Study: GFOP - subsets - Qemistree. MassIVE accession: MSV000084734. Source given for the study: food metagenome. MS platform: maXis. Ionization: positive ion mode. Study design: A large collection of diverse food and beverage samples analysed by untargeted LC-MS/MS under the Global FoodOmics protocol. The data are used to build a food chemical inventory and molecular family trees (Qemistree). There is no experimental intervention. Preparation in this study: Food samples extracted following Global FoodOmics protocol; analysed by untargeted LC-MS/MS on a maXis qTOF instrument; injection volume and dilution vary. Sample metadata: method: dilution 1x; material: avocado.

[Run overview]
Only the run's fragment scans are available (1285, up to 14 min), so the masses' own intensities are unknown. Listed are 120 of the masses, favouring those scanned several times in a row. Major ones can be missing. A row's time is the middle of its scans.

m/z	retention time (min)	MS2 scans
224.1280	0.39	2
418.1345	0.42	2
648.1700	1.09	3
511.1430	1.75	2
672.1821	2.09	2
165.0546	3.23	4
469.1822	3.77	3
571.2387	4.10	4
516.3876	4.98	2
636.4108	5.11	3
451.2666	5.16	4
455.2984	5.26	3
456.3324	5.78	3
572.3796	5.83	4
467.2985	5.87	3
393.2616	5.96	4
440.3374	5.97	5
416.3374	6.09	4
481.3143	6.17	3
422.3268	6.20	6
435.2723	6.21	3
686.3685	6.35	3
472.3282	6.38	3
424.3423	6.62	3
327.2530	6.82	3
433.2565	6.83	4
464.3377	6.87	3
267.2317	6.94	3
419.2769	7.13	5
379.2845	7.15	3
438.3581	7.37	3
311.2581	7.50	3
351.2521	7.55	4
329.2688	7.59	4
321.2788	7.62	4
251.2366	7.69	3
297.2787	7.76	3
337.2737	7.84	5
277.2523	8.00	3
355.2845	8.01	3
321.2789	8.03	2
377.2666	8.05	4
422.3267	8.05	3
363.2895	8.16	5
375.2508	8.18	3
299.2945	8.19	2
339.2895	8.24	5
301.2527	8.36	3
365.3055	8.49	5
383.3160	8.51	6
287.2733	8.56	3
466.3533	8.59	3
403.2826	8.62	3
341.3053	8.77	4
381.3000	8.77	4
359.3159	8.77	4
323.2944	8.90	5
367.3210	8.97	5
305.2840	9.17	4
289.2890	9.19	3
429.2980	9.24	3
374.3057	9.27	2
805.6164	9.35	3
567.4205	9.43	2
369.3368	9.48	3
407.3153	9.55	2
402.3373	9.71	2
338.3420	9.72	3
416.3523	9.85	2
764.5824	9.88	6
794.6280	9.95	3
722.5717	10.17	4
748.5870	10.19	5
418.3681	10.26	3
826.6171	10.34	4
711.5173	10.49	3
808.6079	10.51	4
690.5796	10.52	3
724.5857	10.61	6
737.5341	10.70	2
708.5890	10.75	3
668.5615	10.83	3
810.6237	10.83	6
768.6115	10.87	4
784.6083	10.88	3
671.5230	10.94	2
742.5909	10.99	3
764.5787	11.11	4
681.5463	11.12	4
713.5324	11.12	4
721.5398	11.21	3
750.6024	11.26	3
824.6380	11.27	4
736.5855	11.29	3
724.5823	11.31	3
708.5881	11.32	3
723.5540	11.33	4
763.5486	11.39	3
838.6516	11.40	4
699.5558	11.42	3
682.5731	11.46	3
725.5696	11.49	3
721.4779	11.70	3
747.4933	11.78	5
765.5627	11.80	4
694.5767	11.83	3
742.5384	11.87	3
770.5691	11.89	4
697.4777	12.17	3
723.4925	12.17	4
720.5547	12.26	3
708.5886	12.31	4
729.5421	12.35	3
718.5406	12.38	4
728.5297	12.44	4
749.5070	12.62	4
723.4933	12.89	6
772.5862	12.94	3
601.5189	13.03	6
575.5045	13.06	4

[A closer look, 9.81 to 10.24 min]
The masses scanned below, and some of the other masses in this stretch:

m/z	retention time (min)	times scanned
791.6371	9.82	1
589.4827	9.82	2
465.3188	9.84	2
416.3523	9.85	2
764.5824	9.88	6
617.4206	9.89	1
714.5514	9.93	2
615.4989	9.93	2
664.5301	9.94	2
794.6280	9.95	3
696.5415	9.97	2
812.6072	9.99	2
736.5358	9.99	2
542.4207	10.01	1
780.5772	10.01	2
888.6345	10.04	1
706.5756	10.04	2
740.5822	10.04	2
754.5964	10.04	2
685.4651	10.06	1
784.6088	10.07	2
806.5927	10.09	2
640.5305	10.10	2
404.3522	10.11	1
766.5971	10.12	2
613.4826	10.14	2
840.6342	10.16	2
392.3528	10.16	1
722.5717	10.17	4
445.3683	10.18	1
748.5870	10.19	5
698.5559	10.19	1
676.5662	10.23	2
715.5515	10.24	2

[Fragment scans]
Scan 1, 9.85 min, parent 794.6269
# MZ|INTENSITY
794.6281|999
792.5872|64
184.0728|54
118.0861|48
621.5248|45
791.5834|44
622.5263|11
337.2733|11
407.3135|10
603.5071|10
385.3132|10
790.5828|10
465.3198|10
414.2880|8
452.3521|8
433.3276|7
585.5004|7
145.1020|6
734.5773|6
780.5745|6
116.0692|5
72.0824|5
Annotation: Low-mass fragments fit 145.1020 C11H13+, 118.0861 C5H12NO2+.

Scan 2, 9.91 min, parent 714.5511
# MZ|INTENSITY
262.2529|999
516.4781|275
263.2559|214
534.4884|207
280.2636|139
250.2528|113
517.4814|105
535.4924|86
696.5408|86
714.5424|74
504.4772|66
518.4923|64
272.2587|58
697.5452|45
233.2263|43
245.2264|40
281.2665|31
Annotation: Tentatively the lipid HexCer 34:2;O3 (C40H75NO9, [M+H]+).
Peak assignments: 696.5408: C40H74NO8+ (H2O lost); 534.4884: C34H64NO3+; 518.4923: C34H64NO2+; 516.4781: C34H62NO2+; 504.4772: C33H62NO2+; 280.2636: C18H34NO+; 272.2587: C16H34NO2+; 262.2529: C18H32N+; 250.2528: C17H32N+; 233.2263: C17H29+

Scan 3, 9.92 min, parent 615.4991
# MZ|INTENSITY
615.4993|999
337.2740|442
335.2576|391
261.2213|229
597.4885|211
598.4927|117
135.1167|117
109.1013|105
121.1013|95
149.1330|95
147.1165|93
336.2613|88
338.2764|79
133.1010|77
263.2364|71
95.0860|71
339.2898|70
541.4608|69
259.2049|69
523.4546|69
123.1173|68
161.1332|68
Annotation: Best ion formula, uncertain: C39H67O5+.
Peak assignments: 615.4993: C39H67O5+ (precursor); 597.4885: C39H65O4+ (H2O lost); 541.4608: C36H61O3+ (C3H6O2 lost); 339.2898: C21H39O3+; 337.2740: C21H37O3+; 335.2576: C21H35O3+; 263.2364: C18H31O+; 261.2213: C18H29O+; 161.1332: C12H17+; 149.1330: C11H17+; 147.1165: C11H15+; 133.1010: C10H13+; 123.1173: C9H15+; 109.1013: C8H13+; 95.0860: C7H11+

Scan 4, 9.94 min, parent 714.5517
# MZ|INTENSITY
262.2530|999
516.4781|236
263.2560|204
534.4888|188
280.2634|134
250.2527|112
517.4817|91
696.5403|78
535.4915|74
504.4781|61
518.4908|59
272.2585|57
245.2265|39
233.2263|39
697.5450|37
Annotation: Tentatively the lipid HexCer 34:2;O3 (C40H75NO9, [M+H]+).
Peak assignments: 696.5403: C40H74NO8+ (H2O lost); 534.4888: C34H64NO3+; 516.4781: C34H62NO2+; 504.4781: C33H62NO2+; 280.2634: C18H34NO+; 272.2585: C16H34NO2+; 262.2530: C18H32N+; 250.2527: C17H32N+

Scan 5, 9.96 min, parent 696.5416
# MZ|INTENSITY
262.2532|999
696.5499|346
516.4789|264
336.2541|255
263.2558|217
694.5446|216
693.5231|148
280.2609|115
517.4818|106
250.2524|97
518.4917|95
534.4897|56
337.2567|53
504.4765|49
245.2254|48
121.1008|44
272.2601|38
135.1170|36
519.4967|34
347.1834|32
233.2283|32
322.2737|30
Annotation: Appears at about the same time as scan 2, and together they fit one molecule, C40H75NO9, as [M+H]+ there and [M+H-H2O]+ here. The ion is then C40H74NO8+.
Peak assignments: 534.4897: C34H64NO3+; 516.4789: C34H62NO2+; 504.4765: C33H62NO2+; 336.2541: C20H34NO3+; 262.2532: C18H32N+; 250.2524: C17H32N+

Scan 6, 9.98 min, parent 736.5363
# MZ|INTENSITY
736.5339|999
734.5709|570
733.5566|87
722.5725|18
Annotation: Comes out with scan 2, and the two masses fit one molecule, C40H75NO9, as [M+H]+ there and [M+Na]+ here. So this ion is probably C40H75NNaO9+.

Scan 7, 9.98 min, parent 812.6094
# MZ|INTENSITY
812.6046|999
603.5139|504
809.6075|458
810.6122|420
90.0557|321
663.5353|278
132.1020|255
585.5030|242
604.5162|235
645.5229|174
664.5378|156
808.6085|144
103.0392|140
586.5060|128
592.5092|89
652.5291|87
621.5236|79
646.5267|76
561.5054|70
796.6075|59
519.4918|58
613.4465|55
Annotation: Low-mass fragments fit 132.1020 C6H14NO2+, 103.0392 C4H7O3+, 90.0557 C3H8NO2+.

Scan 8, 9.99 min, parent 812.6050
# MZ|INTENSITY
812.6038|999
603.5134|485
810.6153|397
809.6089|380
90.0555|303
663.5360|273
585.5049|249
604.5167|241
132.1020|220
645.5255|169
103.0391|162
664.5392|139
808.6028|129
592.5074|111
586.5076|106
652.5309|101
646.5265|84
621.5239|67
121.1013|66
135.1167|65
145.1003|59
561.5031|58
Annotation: Low-mass fragments fit 132.1020 C6H14NO2+, 103.0391 C4H7O3+, 90.0555 C3H8NO2+.

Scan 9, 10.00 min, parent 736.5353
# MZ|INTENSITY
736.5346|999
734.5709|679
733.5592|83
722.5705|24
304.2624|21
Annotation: Elutes with scan 2, and together they fit one molecule, C40H75NO9, as [M+H]+ there and [M+Na]+ here. The ion is then C40H75NNaO9+.

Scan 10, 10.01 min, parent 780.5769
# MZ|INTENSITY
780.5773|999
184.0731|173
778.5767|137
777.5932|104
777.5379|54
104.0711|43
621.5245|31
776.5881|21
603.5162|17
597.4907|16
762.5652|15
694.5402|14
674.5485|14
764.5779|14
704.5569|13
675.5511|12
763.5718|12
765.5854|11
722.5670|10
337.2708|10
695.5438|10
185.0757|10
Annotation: Low-mass fragments fit 104.0711 C4H10NO2+.

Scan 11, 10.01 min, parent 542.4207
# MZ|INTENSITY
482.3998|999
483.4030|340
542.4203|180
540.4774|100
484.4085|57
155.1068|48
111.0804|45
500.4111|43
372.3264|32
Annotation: Ion C34H56NO4+, likely [M+H]+ of C34H55NO4; structure open.
Peak assignments: 542.4203: C34H56NO4+ (precursor); 500.4111: C32H54NO3+ (C2H2O lost); 482.3998: C32H52NO2+ (C2H4O2 lost); 155.1068: C9H15O2+; 111.0804: C7H11O+

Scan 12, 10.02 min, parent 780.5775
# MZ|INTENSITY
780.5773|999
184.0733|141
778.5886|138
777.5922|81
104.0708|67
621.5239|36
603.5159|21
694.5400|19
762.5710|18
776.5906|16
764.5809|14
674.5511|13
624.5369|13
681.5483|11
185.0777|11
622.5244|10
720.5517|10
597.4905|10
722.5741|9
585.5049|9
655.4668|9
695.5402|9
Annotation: Low-mass fragments fit 104.0708 C4H10NO2+.

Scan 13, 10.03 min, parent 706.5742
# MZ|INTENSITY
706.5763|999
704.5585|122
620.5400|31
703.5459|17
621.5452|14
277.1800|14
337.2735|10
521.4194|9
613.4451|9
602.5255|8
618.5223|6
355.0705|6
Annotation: Ranked ion formulas (unconfirmed): C39H81NO7P+ 0.48.

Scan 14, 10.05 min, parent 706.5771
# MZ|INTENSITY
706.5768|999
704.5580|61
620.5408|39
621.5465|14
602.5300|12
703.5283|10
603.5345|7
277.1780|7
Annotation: Ranked ion formulas (unconfirmed): C39H81NO7P+ 0.09.

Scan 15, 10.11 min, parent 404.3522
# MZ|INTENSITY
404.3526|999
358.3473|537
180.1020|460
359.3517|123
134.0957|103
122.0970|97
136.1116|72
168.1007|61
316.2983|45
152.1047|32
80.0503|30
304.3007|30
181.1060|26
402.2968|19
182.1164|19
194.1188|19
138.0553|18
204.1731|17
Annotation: Ion C26H46NO2+, likely [M+H]+ of C26H45NO2; structure open.
Peak assignments: 404.3526: C26H46NO2+ (precursor); 358.3473: C25H44N+ (CH2O2 lost); 304.3007: C21H38N+; 180.1020: C10H14NO2+; 136.1116: C9H14N+; 134.0957: C9H12N+; 122.0970: C8H12N+; 80.0503: C5H6N+

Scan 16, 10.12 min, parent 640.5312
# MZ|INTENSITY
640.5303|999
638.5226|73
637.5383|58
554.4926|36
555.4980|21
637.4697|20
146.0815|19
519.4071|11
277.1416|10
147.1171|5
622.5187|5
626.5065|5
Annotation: Low-mass fragments fit 147.1171 C11H15+, 146.0815 C6H12NO3+.

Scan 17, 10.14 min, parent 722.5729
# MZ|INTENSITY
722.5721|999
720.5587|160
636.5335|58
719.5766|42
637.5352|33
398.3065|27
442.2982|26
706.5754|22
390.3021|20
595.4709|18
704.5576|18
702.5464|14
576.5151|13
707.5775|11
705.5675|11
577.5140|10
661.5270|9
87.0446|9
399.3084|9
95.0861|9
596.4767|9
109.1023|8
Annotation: Ranked ion formulas (unconfirmed): C46H76NO5+ 0.76. If C46H76NO5+: assigned ions: 636.5335 C42H70NO3+, 595.4709 C39H63O4+, 576.5151 C40H66NO+, 398.3065 C26H40NO2+, 390.3021 C24H40NO3+, 109.1023 C8H13+, 95.0861 C7H11+, 87.0446 C4H7O2+.

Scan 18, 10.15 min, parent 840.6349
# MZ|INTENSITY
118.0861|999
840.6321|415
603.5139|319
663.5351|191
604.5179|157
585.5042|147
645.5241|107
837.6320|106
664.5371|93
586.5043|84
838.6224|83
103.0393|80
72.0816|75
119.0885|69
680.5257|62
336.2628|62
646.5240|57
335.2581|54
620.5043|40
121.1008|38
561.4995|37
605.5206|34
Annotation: Low-mass fragments fit 118.0861 C5H12NO2+, 103.0393 C4H7O3+.

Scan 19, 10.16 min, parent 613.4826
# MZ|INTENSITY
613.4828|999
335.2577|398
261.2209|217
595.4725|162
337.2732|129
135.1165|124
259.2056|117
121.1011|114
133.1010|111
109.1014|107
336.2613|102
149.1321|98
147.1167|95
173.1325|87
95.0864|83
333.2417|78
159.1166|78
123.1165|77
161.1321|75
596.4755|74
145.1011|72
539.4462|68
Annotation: Ion formula C39H65O5+; adduct and structure open. Likely class: Glycerolipids.
Peak assignments: 613.4828: C39H65O5+ (precursor); 595.4725: C39H63O4+ (H2O lost); 539.4462: C36H59O3+ (C3H6O2 lost); 337.2732: C21H37O3+; 335.2577: C21H35O3+; 333.2417: C21H33O3+; 261.2209: C18H29O+; 259.2056: C18H27O+; 173.1325: C13H17+; 161.1321: C12H17+; 159.1166: C12H15+; 149.1321: C11H17+; 147.1167: C11H15+; 145.1011: C11H13+; 133.1010: C10H13+; 123.1165: C9H15+; 109.1014: C8H13+; 95.0864: C7H11+

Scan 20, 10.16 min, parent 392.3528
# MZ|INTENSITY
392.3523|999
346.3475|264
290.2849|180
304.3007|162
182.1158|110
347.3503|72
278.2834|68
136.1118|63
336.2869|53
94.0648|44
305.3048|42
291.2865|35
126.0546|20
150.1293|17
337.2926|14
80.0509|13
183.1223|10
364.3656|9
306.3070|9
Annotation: Ion formula C25H46NO2+; adduct and structure open.
Peak assignments: 392.3523: C25H46NO2+ (precursor); 346.3475: C24H44N+ (CH2O2 lost); 304.3007: C21H38N+ (C4H8O2 lost); 290.2849: C20H36N+; 136.1118: C9H14N+; 126.0546: C6H8NO2+; 94.0648: C6H8N+

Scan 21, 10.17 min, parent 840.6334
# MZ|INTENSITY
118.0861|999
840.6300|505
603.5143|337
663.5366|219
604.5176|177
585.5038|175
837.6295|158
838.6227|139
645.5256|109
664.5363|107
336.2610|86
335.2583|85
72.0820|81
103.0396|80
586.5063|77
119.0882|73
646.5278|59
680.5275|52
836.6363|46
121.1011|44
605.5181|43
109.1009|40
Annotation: Low-mass fragments fit 118.0861 C5H12NO2+, 103.0396 C4H7O3+.

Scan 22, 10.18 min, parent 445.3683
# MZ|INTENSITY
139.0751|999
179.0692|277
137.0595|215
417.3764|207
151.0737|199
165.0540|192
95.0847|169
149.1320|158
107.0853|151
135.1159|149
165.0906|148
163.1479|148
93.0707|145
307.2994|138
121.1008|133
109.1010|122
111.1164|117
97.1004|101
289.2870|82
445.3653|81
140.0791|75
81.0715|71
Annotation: Ion formula C29H49O3+; adduct and structure open.
Chance of each structure for C29H48O3 [M+H]+: Cc1c(C)c2c(c(C=O)c1O)CCC(C)(CCCC(C)CCCC(C)CCCC(C)C)O2 0.08; CC(=CCC1=C(C)C(=O)C2(C)OC2(C)C1=O)CCCC(C)CCCC(C)CCCC(C)C 0.04; none of these 0.88
Peak assignments: 445.3653: C29H49O3+ (precursor); 307.2994: C21H39O+; 165.0906: C10H13O2+; 165.0540: C9H9O3+; 163.1479: C12H19+; 149.1320: C11H17+; 139.0751: C8H11O2+; 137.0595: C8H9O2+; 111.1164: C8H15+; 109.1010: C8H13+; 107.0853: C8H11+; 97.1004: C7H13+; 95.0847: C7H11+; 93.0707: C7H9+

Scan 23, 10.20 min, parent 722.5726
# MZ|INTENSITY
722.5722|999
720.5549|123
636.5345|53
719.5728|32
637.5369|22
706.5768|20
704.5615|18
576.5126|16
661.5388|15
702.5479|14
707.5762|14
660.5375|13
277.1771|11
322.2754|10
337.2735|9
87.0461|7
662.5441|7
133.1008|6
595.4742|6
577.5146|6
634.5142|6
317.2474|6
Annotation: Losses from the precursor: H2O to 704.5615. Ranked ion formulas (unconfirmed): C46H76NO5+ 0.78. If C46H76NO5+: assigned ions: 704.5615 C46H74NO4+, 660.5375 C44H70NO3+, 636.5345 C42H70NO3+, 595.4742 C39H63O4+, 337.2735 C21H37O3+, 322.2754 C20H36NO2+, 317.2474 C21H33O2+, 133.1008 C10H13+.

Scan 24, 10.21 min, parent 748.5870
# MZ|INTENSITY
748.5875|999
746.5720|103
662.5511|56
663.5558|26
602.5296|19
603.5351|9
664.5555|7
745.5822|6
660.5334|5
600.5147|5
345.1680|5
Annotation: Losses from the precursor: C6H10O4 to 602.5296. Ranked ion formulas (unconfirmed): C41H83NO8P+ 0.31.

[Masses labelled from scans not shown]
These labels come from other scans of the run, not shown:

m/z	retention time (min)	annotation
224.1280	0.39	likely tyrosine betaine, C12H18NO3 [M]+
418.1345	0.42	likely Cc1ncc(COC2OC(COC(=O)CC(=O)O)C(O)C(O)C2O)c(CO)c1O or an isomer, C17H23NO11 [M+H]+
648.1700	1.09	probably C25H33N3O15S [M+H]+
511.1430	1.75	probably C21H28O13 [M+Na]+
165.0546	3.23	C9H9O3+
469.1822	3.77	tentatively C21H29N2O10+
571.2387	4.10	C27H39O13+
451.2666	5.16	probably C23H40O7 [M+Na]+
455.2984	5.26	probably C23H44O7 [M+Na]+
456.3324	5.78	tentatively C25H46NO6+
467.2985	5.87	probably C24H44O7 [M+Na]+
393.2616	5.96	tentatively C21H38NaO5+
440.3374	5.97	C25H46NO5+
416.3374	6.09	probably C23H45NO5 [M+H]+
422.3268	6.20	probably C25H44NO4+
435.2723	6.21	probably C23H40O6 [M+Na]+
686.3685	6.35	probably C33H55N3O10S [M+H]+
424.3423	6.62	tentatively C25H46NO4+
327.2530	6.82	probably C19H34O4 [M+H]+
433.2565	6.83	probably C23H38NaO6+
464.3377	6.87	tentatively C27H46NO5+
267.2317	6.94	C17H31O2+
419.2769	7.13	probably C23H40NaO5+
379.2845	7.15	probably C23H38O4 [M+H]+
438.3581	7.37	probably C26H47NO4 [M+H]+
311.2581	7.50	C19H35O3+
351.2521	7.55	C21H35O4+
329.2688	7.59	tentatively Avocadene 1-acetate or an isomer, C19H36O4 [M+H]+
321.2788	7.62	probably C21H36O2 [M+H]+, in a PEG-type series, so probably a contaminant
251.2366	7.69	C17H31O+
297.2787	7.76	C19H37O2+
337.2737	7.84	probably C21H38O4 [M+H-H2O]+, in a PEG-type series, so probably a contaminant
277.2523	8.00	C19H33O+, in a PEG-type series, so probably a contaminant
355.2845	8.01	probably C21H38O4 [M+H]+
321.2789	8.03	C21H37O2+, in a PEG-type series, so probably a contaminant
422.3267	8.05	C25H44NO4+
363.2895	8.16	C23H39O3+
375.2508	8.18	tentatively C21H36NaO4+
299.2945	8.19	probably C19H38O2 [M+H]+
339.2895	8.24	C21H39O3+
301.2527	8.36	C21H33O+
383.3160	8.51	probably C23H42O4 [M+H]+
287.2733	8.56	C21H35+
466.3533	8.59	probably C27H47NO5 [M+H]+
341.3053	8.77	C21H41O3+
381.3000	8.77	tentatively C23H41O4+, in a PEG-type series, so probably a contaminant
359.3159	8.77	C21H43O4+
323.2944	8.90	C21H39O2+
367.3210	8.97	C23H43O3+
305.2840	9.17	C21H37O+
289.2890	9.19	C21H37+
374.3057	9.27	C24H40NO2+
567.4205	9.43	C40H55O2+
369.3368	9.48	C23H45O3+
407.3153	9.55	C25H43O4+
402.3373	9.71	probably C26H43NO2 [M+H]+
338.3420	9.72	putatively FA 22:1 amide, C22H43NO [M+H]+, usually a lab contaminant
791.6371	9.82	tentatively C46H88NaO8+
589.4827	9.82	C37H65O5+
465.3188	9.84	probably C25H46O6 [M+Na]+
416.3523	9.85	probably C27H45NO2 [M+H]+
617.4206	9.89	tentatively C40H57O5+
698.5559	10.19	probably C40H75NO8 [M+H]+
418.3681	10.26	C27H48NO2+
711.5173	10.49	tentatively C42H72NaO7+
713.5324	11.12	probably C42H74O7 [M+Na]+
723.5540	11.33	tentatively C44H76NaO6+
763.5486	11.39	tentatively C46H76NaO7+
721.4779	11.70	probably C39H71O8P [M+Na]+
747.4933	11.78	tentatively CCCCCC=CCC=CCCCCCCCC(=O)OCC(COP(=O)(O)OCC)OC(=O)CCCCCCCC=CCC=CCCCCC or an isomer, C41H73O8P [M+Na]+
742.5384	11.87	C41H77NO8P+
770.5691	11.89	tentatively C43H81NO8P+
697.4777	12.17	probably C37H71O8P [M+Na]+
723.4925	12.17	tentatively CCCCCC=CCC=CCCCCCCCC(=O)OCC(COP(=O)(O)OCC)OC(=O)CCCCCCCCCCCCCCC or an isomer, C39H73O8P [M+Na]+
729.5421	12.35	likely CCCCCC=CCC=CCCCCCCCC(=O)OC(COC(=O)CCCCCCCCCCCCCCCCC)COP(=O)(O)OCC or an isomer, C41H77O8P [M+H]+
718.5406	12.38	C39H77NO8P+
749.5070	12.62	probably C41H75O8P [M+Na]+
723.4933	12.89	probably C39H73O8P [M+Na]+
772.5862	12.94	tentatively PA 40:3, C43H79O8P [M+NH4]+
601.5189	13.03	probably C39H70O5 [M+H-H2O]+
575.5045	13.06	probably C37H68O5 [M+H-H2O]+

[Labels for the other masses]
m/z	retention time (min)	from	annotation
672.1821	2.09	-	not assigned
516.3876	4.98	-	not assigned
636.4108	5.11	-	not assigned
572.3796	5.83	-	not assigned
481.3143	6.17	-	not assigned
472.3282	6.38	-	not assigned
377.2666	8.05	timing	probably [M+Na]+ of the molecule that gives 355.2845 (C21H38O4)
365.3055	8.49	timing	probably [M+H-H2O]+ of the molecule that gives 383.3160 (C23H42O4)
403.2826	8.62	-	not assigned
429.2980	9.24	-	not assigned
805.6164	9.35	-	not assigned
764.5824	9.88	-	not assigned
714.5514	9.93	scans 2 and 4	tentatively HexCer 34:2;O3, C40H75NO9 [M+H]+
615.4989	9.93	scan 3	tentatively C39H67O5+
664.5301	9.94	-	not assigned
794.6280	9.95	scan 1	not assigned
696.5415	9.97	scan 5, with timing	probably [M+H-H2O]+ of the molecule that gives 714.5514 (tentatively HexCer 34:2;O3)
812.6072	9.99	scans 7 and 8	not assigned
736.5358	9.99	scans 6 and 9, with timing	probably [M+Na]+ of the molecule that gives 714.5514 (tentatively HexCer 34:2;O3)
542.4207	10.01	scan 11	probably C34H55NO4 [M+H]+
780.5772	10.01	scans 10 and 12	not assigned
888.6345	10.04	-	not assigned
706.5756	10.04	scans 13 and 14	not assigned
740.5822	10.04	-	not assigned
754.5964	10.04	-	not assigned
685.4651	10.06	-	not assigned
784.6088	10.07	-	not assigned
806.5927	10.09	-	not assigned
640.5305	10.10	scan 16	not assigned
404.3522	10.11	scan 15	probably C26H45NO2 [M+H]+
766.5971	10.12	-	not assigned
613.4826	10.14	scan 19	C39H65O5+
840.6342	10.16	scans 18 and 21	not assigned
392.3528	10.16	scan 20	C25H46NO2+
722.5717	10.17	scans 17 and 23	not assigned
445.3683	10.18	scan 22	C29H49O3+
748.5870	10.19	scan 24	not assigned
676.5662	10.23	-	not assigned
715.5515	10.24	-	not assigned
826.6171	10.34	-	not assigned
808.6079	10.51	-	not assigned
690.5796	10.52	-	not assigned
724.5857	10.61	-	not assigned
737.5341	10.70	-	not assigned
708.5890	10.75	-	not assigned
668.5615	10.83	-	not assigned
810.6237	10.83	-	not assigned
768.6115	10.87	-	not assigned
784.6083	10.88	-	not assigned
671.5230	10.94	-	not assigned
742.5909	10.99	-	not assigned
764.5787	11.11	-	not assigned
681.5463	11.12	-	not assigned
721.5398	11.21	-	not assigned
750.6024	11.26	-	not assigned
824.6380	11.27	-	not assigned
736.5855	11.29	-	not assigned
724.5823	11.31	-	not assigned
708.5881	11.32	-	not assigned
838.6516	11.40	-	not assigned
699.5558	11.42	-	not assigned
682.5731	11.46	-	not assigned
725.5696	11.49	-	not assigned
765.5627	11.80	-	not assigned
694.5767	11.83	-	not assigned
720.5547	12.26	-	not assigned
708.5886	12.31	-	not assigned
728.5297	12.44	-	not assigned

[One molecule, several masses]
- At 8.01 min, 2 masses probably come from one molecule, C21H38O4: 355.2845 [M+H]+ and 377.2666 [M+Na]+.
- At 8.51 min, 2 masses probably come from one molecule, C23H42O4: 383.3160 [M+H]+ and 365.3055 [M+H-H2O]+.
- At 9.93 min, 3 masses probably come from one molecule, tentatively HexCer 34:2;O3 (C40H75NO9): 714.5514 [M+H]+, 736.5358 [M+Na]+ and 696.5415 [M+H-H2O]+.